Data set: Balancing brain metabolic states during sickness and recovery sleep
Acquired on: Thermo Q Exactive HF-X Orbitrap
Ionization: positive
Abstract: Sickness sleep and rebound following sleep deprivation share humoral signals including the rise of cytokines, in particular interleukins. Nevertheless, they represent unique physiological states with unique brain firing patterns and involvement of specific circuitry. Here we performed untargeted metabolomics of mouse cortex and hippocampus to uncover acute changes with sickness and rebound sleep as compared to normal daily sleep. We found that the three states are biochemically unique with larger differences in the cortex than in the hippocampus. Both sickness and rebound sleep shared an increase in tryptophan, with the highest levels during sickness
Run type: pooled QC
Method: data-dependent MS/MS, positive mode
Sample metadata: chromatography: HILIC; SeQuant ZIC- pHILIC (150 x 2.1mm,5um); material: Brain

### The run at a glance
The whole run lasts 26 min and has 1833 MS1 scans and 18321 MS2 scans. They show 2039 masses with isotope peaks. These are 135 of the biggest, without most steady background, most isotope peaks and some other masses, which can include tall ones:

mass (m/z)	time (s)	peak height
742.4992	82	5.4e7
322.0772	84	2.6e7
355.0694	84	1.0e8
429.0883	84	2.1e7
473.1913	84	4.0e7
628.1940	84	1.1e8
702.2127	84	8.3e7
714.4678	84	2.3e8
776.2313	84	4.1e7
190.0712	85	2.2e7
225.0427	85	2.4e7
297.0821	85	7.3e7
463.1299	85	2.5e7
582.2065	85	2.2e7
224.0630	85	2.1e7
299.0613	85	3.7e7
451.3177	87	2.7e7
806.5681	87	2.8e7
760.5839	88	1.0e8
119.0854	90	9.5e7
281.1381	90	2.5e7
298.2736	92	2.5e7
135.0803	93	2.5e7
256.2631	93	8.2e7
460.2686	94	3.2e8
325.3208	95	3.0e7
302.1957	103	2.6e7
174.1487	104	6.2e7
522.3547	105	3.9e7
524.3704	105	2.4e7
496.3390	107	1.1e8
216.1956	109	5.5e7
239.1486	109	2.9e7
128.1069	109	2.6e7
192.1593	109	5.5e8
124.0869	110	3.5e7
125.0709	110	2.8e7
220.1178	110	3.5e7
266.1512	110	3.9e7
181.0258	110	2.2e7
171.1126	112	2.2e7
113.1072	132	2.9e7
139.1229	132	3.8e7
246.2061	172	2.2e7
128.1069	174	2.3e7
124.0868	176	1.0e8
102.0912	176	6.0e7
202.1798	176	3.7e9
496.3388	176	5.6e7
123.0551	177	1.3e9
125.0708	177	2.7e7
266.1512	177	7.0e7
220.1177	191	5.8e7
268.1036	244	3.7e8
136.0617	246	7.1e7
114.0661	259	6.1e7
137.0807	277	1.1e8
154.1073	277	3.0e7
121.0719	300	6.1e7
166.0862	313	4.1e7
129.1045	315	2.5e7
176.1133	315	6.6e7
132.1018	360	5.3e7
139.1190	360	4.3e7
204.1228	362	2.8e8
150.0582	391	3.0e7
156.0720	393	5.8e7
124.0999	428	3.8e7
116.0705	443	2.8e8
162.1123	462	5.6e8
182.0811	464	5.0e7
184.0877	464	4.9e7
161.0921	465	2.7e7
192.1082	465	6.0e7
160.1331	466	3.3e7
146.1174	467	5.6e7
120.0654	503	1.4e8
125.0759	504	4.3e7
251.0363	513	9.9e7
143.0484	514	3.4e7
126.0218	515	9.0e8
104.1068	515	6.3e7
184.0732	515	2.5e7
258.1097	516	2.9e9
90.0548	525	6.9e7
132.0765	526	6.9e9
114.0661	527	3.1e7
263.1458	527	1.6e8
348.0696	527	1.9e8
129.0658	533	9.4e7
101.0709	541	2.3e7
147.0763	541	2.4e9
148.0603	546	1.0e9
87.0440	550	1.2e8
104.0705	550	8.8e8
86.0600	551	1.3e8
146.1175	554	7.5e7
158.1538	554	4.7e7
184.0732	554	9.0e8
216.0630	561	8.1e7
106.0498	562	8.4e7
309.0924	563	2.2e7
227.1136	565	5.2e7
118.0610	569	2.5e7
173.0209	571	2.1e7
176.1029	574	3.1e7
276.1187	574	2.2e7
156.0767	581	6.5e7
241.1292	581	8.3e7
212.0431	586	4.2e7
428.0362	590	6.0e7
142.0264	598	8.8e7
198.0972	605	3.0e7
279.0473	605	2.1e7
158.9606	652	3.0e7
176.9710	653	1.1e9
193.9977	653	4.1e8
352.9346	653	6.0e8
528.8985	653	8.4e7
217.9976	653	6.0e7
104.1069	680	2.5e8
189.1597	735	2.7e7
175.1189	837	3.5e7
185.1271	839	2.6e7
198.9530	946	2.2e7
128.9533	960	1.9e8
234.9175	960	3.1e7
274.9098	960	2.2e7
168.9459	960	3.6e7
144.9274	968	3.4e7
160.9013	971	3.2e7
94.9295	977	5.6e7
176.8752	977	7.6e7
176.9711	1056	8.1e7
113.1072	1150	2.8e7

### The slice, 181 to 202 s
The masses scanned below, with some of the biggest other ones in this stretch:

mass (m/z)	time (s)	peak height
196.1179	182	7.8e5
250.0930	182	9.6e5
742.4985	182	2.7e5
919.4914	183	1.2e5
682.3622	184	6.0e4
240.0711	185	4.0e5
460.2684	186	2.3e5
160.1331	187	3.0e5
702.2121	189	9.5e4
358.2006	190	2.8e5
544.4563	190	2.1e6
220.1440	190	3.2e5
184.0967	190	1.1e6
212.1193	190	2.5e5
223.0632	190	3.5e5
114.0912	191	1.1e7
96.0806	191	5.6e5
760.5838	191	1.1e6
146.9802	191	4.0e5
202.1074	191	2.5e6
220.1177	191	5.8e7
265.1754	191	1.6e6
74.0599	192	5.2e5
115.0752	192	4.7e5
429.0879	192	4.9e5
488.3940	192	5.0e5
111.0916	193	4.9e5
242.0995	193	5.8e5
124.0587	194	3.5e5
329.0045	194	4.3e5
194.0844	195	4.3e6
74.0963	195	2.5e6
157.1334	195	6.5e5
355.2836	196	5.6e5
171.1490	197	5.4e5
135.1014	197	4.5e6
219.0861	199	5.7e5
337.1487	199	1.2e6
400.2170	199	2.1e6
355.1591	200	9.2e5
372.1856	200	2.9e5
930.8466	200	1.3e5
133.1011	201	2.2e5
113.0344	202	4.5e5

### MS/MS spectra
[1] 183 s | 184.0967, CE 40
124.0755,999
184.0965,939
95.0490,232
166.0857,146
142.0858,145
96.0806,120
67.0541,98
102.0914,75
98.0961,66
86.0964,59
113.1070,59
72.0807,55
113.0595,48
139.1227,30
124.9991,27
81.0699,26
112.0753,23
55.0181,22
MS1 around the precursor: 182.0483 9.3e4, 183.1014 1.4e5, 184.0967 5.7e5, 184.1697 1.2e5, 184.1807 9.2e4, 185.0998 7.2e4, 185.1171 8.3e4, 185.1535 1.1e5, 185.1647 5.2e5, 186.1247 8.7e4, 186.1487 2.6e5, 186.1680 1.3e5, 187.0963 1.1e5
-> Ion formula C9H14NO3+; adduct and structure open. Confidence 1.00.
Peaks: 184.0965 precursor; 166.0857 C9H12NO2+ (loss of H2O); 142.0858 C7H12NO2+ (loss of C2H2O); 124.0755 C7H10NO+ (loss of C2H4O2); 113.0595 C6H9O2+ (loss of C3H5NO); 102.0914 C5H12NO+ (loss of C4H2O2); 98.0961 C6H12N+ (loss of C3H2O3); 96.0806 C6H10N+ (loss of C3H4O3); 95.0490 C6H7O+ (loss of C3H7NO2); 86.0964 C5H12N+ (loss of C4H2O3); 72.0807 C4H10N+; 67.0541 C5H7+

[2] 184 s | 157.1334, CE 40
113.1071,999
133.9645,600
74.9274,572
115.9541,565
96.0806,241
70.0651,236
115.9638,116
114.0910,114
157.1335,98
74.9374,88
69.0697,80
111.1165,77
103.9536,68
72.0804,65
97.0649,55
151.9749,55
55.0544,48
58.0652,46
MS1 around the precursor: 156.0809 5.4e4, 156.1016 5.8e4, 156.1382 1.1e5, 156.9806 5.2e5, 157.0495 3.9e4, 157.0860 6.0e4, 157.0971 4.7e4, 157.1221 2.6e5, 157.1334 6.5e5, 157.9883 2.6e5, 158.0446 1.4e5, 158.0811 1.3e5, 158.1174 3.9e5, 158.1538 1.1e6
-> Ion formula C8H17N2O+; adduct and structure open. Much of the strong signal is not assigned to this ion. The spectrum may be mixed.

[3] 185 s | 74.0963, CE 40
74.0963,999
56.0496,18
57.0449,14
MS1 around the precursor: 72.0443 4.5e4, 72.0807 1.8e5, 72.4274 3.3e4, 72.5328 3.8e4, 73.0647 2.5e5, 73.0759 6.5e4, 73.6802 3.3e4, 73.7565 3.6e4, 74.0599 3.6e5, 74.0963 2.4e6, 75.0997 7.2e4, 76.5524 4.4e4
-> Ion formula probably C4H12N+. May be an in-source fragment.

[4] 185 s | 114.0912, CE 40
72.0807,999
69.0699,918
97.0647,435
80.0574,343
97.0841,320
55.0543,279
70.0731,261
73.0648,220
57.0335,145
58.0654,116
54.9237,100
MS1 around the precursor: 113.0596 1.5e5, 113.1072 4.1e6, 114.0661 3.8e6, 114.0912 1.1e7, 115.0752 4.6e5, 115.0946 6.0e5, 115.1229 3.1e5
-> Ion formula C6H12NO+; adduct and structure open. Confidence 1.00.
Peaks: 97.0647 C6H9O+ (loss of NH3); 73.0648 C4H9O+ (loss of C2H3N); 72.0807 C4H10N+ (loss of C2H2O); 69.0699 C5H9+ (loss of CH3NO); 58.0654 C3H8N+ (loss of C3H4O); 57.0335 C3H5O+ (loss of C3H7N); 55.0543 C4H7+ (loss of C2H5NO)

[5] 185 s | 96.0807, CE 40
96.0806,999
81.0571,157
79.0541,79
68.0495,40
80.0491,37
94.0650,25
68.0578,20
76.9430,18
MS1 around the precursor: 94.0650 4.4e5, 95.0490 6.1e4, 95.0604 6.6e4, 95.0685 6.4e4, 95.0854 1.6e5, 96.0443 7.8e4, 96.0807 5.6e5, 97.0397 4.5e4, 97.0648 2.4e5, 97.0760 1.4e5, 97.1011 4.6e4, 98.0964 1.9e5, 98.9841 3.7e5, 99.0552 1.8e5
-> Ion formula C6H10N+; adduct and structure open. Confidence 1.00.
Peaks: 96.0806 precursor; 80.0491 C5H6N+ (loss of CH4); 79.0541 C6H7+ (loss of NH3); 68.0495 C4H6N+ (loss of C2H4)

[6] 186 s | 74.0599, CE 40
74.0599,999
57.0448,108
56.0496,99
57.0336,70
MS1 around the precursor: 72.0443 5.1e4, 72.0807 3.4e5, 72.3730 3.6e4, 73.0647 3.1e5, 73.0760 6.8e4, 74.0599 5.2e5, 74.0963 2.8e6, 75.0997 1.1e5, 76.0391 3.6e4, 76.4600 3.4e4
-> Likely formula C3H7NO ([M+H]+, ion C3H8NO+). Confidence 0.85. The spectrum may be mixed.
Possible structures for C3H7NO [M+H]+ (probability): Aminoacetone, CC(=O)CN: 0.51; other: 0.49
Peaks: 74.0599 precursor; 57.0336 C3H5O+ (loss of NH3); 56.0496 C3H6N+ (loss of H2O)

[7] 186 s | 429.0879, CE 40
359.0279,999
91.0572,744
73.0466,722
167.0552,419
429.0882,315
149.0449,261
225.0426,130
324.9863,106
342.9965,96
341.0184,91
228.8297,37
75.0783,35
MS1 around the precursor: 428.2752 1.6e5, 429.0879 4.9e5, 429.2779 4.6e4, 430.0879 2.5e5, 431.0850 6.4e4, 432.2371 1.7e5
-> Reads as siloxane background ion. Confidence 0.95.

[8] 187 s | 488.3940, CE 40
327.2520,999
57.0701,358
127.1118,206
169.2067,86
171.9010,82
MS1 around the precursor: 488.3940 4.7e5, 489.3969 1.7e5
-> Ion formula probably C27H54NO6+.
Peaks: 327.2520 C19H35O4+; 127.1118 C8H15O+; 57.0701 C4H9+

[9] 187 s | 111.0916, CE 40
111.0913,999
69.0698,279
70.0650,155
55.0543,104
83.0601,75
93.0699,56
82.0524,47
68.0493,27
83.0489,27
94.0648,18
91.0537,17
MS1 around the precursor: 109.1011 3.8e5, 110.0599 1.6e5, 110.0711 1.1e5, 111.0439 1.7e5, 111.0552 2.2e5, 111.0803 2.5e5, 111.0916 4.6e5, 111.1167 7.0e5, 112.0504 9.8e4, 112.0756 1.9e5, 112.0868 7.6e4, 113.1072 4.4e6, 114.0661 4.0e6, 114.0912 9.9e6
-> Ion formula C6H11N2+; adduct and structure open. Confidence 1.00.
Peaks: 111.0913 precursor; 94.0648 C6H8N+ (loss of NH3); 83.0601 C4H7N2+ (loss of C2H4); 70.0650 C4H8N+ (loss of C2H3N); 69.0698 C5H9+ (loss of CH2N2); 68.0493 C4H6N+ (loss of C2H5N); 55.0543 C4H7+ (loss of C2H4N2)

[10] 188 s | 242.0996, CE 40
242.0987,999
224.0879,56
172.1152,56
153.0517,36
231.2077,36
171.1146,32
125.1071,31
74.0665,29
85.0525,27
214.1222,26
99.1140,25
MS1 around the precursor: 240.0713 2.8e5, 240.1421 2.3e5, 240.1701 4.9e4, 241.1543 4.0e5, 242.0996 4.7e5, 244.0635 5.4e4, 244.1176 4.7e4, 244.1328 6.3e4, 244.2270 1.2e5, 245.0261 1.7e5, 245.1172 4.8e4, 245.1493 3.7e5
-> Ion formula probably C9H17NNaO5+.

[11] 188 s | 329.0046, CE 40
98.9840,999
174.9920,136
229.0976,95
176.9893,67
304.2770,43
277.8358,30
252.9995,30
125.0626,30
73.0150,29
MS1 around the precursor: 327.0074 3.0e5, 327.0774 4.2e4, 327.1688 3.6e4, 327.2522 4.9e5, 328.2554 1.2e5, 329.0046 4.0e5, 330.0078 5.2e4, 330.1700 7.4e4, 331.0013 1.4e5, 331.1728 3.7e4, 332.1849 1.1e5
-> Ranked ion formulas (unconfirmed): C6H11N4O8P2+ 0.14.

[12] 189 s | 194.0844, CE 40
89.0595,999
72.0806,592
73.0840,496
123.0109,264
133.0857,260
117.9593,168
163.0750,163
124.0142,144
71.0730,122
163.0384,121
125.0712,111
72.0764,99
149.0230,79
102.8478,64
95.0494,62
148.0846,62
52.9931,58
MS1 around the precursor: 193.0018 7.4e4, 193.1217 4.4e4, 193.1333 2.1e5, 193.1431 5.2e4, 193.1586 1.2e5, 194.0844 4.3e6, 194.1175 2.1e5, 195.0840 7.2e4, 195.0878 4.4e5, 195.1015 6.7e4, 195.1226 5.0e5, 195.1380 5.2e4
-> Ion formula probably C7H16NO3S+. Confidence 0.73.
Peaks: 133.0857 C6H13O3+ (loss of CH3NS); 123.0109 C3H7O3S+ (loss of C4H9N); 95.0494 C6H7O+; 89.0595 C4H9O2+; 72.0806 C4H10N+

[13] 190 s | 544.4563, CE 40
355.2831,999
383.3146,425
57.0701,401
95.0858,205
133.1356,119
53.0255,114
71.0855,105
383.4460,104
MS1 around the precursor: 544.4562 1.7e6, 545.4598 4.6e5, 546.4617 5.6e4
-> Ion formula C31H62NO6+; adduct and structure open. Confidence 1.00. Likely class: Glycerolipids.
Peaks: 383.3146 C23H43O4+; 355.2831 C21H39O4+; 95.0858 C7H11+; 71.0855 C5H11+; 57.0701 C4H9+

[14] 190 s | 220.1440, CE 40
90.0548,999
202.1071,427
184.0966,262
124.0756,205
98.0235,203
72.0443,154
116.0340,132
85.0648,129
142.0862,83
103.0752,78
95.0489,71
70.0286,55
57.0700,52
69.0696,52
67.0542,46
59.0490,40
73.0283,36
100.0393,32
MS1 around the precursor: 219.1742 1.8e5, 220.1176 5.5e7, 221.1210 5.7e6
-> Fragments with one fitting formula: 124.0756 C7H10NO+, 95.0489 C6H7O+, 85.0648 C5H9O+, 72.0443 C3H6NO+, 70.0286 C3H4NO+, 69.0696 C5H9+, 57.0700 C4H9+. The spectrum may be mixed.

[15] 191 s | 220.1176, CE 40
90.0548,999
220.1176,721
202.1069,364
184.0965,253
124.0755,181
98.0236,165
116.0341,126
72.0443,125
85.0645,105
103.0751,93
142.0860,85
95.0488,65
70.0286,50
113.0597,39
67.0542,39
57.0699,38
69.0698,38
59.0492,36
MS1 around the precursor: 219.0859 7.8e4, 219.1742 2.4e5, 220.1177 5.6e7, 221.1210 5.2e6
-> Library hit: pantothenic acid; C9H17NO5; [M+H]+; CC(C)(CO)C(O)C(=O)NCCC(=O)O. Compound class: Organic oxygen compounds / Organooxygen compounds.
Peaks: 220.1176 precursor; 202.1069 C9H16NO4+ (loss of H2O); 184.0965 C9H14NO3+ (loss of 2 H2O); 142.0860 C7H12NO2+ (loss of C2H6O3); 124.0755 C7H10NO+; 116.0341 C4H6NO3+ (piece *C(=O)NCCC(=O)O); 113.0597 C6H9O2+; 103.0751 C5H11O2+ (piece *C(O)C(C)(C)CO); 98.0236 C4H4NO2+; 95.0488 C6H7O+; 90.0548 C3H8NO2+; 85.0645 C5H9O+; 72.0443 C3H6NO+; 70.0286 C3H4NO+; 69.0698 C5H9+; 67.0542 C5H7+; 59.0492 C3H7O+; 57.0699 C4H9+

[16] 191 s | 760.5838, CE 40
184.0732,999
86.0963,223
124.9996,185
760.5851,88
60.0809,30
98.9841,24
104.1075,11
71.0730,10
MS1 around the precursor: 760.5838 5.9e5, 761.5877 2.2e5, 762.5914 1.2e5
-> PC 34:1, C42H82NO8P, [M+H]+; phosphatidylcholine by its class-specific fragments.
Peaks: 760.5851 precursor; 184.0732 C5H15NO4P+; 124.9996 C2H6O4P+; 86.0963 C5H12N+

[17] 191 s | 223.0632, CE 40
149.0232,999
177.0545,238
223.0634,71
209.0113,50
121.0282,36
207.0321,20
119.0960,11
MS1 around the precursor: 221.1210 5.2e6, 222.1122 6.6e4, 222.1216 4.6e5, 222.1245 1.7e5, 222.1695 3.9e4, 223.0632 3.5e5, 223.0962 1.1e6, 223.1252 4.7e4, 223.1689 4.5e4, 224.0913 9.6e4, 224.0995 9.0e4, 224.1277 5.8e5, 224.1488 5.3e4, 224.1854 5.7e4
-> Probably not a sample metabolite as such: calcium adduct ion, CaC10H15O3+. Confidence 0.57. The spectrum may be mixed.

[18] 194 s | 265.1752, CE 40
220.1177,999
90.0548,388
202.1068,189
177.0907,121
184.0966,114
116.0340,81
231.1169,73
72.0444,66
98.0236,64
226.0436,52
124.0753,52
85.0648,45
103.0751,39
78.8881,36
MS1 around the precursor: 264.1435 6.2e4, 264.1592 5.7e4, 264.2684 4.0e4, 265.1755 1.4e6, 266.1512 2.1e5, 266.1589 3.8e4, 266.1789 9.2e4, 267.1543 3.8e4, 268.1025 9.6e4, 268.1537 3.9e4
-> Likely formula C11H21NO5 ([M+NH4]+, ion C11H25N2O5+). Confidence 0.83. Likely class: Carboxylic acids and derivatives.
Possible structures for C11H21NO5 [M+NH4]+ (probability): CCOC(=O)CCNC(=O)C(O)C(C)(C)CO: 0.17; CCOCC(C)(C)C(O)C(=O)NCCC(=O)O: 0.04; other: 0.79
Peaks: 220.1177 C9H18NO5+ (loss of C2H7N); 202.1068 C9H16NO4+; 184.0966 C9H14NO3+; 124.0753 C7H10NO+; 116.0340 C4H6NO3+; 98.0236 C4H4NO2+; 90.0548 C3H8NO2+; 85.0648 C5H9O+; 72.0444 C3H6NO+

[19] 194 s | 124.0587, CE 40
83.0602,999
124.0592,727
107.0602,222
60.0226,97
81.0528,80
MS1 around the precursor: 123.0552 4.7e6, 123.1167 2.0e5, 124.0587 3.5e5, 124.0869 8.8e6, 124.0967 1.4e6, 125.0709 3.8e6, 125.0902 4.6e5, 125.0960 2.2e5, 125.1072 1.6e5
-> Likely Nicotinamide, NC(=O)c1cccnc1 (C6H6N2O, [M+H]+). Confidence 0.76. Likely class: Pyridines and derivatives. The selected precursor is its M+1 isotope peak. The spectrum may be mixed.

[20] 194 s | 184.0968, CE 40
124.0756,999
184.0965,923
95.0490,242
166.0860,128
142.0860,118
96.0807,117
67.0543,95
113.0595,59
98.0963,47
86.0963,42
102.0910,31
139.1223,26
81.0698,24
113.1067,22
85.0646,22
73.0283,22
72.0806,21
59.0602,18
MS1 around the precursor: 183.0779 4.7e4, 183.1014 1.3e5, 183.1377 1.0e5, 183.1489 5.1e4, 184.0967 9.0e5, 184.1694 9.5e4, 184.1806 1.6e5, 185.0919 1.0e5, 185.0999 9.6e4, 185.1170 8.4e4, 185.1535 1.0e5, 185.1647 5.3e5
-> Appears at about the same time as scan 15, and the two masses fit one molecule, C9H17NO5, as [M+H]+ there and [M+H-2H2O]+ here. The ion is then C9H14NO3+.
Peaks: 184.0965 precursor; 166.0860 C9H12NO2+ (loss of H2O); 142.0860 C7H12NO2+ (loss of C2H2O); 124.0756 C7H10NO+ (loss of C2H4O2); 113.0595 C6H9O2+ (loss of C3H5NO); 98.0963 C6H12N+ (loss of C3H2O3); 96.0807 C6H10N+ (loss of C3H4O3); 95.0490 C6H7O+ (loss of C3H7NO2); 86.0963 C5H12N+ (loss of C4H2O3); 67.0543 C5H7+

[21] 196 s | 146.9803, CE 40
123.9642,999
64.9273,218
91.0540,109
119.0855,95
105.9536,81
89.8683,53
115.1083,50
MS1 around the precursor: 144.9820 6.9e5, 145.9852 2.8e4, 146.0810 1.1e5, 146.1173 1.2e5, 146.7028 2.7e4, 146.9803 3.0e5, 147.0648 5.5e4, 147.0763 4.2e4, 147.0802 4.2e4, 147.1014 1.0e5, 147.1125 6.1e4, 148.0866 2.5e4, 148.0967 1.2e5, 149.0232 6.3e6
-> Unassigned. The spectrum may be mixed.

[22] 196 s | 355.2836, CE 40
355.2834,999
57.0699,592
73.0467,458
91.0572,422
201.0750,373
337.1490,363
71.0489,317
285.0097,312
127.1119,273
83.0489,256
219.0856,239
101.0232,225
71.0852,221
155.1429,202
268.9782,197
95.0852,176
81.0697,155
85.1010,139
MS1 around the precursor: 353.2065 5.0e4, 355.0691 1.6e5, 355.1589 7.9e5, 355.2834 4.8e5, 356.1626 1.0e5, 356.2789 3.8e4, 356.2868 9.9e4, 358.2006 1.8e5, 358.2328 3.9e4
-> Ion formula probably C21H39O4+. Confidence 0.70. The spectrum may be mixed.
Peaks: 355.2834 precursor; 155.1429 C10H19O+; 127.1119 C8H15O+; 101.0232 C4H5O3+; 95.0852 C7H11+; 85.1010 C6H13+; 83.0489 C5H7O+; 81.0697 C6H9+; 71.0852 C5H11+; 71.0489 C4H7O+; 57.0699 C4H9+

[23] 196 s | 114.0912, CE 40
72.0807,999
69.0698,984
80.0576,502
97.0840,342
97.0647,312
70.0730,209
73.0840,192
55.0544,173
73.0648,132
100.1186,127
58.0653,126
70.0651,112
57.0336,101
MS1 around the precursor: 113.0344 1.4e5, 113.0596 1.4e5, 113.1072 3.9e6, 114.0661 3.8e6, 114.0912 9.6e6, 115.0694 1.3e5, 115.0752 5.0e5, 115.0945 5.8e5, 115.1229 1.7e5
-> Likely formula C6H11NO ([M+H]+, ion C6H12NO+). Confidence 0.84.
Peaks: 97.0647 C6H9O+ (loss of NH3); 73.0648 C4H9O+ (loss of C2H3N); 72.0807 C4H10N+ (loss of C2H2O); 70.0651 C4H8N+ (loss of C2H4O); 69.0698 C5H9+ (loss of CH3NO); 58.0653 C3H8N+ (loss of C3H4O); 57.0336 C3H5O+ (loss of C3H7N); 55.0544 C4H7+ (loss of C2H5NO)

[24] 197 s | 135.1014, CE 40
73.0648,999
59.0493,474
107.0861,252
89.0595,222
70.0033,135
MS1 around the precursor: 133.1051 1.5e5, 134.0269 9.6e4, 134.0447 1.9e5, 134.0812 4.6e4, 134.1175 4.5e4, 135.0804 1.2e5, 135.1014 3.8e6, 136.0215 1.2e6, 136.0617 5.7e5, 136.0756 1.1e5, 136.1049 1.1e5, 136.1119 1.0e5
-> Tentatively 2-(2-Ethoxyethoxy)ethanol, CCOCCOCCO or a related isomer (C6H14O3, [M+H]+). Confidence 0.52. Likely class: Organooxygen compounds.
Possible structures for C6H14O3 [M+H]+ (probability): 2-(2-Ethoxyethoxy)ethanol, CCOCCOCCO: 0.46; other: 0.54
Peaks: 89.0595 C4H9O2+ (loss of C2H6O); 73.0648 C4H9O+ (loss of C2H6O2); 59.0493 C3H7O+ (loss of C3H8O2)

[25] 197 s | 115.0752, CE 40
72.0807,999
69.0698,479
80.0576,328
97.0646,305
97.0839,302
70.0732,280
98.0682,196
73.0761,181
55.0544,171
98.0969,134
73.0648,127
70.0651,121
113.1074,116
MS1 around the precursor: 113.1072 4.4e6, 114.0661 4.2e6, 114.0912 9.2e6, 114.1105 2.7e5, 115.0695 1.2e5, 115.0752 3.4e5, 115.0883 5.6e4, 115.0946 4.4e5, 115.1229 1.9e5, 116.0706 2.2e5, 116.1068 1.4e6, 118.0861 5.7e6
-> Mass differences fit H2O to 97.0646, CH2O2 to 69.0698. Fragments with one fitting formula: 97.0646 C6H9O+, 73.0761 C3H9N2+, 73.0648 C4H9O+, 70.0651 C4H8N+, 69.0698 C5H9+, 55.0544 C4H7+. The spectrum may be mixed.

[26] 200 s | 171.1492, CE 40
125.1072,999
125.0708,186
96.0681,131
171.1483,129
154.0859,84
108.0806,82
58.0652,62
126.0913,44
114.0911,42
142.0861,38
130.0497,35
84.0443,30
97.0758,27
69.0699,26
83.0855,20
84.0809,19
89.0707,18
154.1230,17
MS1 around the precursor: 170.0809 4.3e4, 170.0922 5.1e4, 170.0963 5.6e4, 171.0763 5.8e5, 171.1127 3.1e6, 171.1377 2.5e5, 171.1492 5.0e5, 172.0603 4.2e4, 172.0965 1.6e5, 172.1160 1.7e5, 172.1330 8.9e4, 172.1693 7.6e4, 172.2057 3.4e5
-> Likely formula C9H18N2O ([M+H]+, ion C9H19N2O+). Confidence 0.79. The spectrum may be mixed.
Peaks: 171.1483 precursor; 126.0913 C7H12NO+ (loss of C2H7N); 125.1072 C7H13N2+ (loss of C2H6O); 114.0911 C6H12NO+ (loss of C3H7N); 108.0806 C7H10N+; 58.0652 C3H8N+

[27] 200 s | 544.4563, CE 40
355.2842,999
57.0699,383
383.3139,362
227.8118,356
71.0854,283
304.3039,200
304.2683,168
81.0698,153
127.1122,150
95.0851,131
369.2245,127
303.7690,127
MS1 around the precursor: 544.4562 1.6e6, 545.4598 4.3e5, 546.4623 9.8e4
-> Likely formula C31H58O6 ([M+NH4]+, ion C31H62NO6+). Confidence 0.95. Likely class: Glycerolipids.
Peaks: 383.3139 C23H43O4+; 355.2842 C21H39O4+; 127.1122 C8H15O+; 95.0851 C7H11+; 81.0698 C6H9+; 71.0854 C5H11+; 57.0699 C4H9+

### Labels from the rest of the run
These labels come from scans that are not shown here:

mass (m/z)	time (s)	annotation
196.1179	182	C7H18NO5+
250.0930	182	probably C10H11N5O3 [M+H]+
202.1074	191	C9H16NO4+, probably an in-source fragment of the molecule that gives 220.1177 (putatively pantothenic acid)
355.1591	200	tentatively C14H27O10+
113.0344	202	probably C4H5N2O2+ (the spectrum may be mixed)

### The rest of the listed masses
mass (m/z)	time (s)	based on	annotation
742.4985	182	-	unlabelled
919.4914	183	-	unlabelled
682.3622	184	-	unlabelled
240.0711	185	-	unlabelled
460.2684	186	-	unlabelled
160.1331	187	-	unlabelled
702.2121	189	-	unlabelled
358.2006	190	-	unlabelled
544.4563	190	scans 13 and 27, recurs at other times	probably C31H58O6 [M+NH4]+ (perhaps background, or a peak's tail)
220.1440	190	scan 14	unlabelled
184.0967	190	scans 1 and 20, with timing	probably [M+H-2H2O]+ of the molecule that gives 220.1177 (putatively pantothenic acid)
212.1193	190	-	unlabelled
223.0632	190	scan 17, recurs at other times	probably a calcium adduct ion (perhaps background, or a peak's tail)
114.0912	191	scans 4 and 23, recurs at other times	probably C6H11NO [M+H]+ (perhaps background, or a peak's tail)
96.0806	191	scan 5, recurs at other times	C6H10N+ (perhaps background, or a peak's tail)
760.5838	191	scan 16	PC 34:1, C42H82NO8P [M+H]+
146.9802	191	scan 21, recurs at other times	unlabelled (perhaps background, or a peak's tail)
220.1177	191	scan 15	putatively pantothenic acid, C9H17NO5 [M+H]+
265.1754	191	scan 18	probably C11H21NO5 [M+NH4]+
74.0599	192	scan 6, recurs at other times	probably C3H7NO [M+H]+ (the spectrum may be mixed) (perhaps background, or a peak's tail)
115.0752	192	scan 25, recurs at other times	unlabelled (perhaps background, or a peak's tail)
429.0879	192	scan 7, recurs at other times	probably a siloxane background ion (perhaps background, or a peak's tail)
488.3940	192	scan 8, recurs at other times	tentatively C27H54NO6+ (perhaps background, or a peak's tail)
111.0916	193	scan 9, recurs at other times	C6H11N2+ (perhaps background, or a peak's tail)
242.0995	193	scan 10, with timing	probably [M+Na]+ of the molecule that gives 220.1177 (putatively pantothenic acid)
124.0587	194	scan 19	perhaps an isotope peak of C6H7N2O+
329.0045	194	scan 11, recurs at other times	unlabelled (perhaps background, or a peak's tail)
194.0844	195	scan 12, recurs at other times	tentatively C7H16NO3S+ (perhaps background, or a peak's tail)
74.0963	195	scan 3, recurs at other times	tentatively C4H12N+ (perhaps background, or a peak's tail)
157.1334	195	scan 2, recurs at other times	probably C8H17N2O+ (the spectrum may be mixed) (perhaps background, or a peak's tail)
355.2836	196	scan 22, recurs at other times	tentatively C21H39O4+ (the spectrum may be mixed) (perhaps background, or a peak's tail)
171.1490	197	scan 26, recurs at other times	probably C9H18N2O [M+H]+ (the spectrum may be mixed) (perhaps background, or a peak's tail)
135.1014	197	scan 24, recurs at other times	tentatively 2-(2-Ethoxyethoxy)ethanol or an isomer, C6H14O3 [M+H]+, usually a lab contaminant (perhaps background, or a peak's tail)
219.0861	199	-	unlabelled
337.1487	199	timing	probably [M+H-H2O]+ of the molecule that gives 355.1591 (tentatively C14H26O10)
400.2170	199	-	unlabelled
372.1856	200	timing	probably [M+NH4]+ of the molecule that gives 355.1591 (tentatively C14H26O10)
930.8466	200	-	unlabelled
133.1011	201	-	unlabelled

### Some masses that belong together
- At 191 s, 4 masses probably come from one molecule, putatively pantothenic acid (C9H17NO5): 220.1177 [M+H]+, 242.0995 [M+Na]+, 184.0967 [M+H-2H2O]+ and 202.1074 fragment.
- At 200 s, 3 masses probably come from one molecule, C14H26O10: 355.1591 [M+H]+, 372.1856 [M+NH4]+ and 337.1487 [M+H-H2O]+.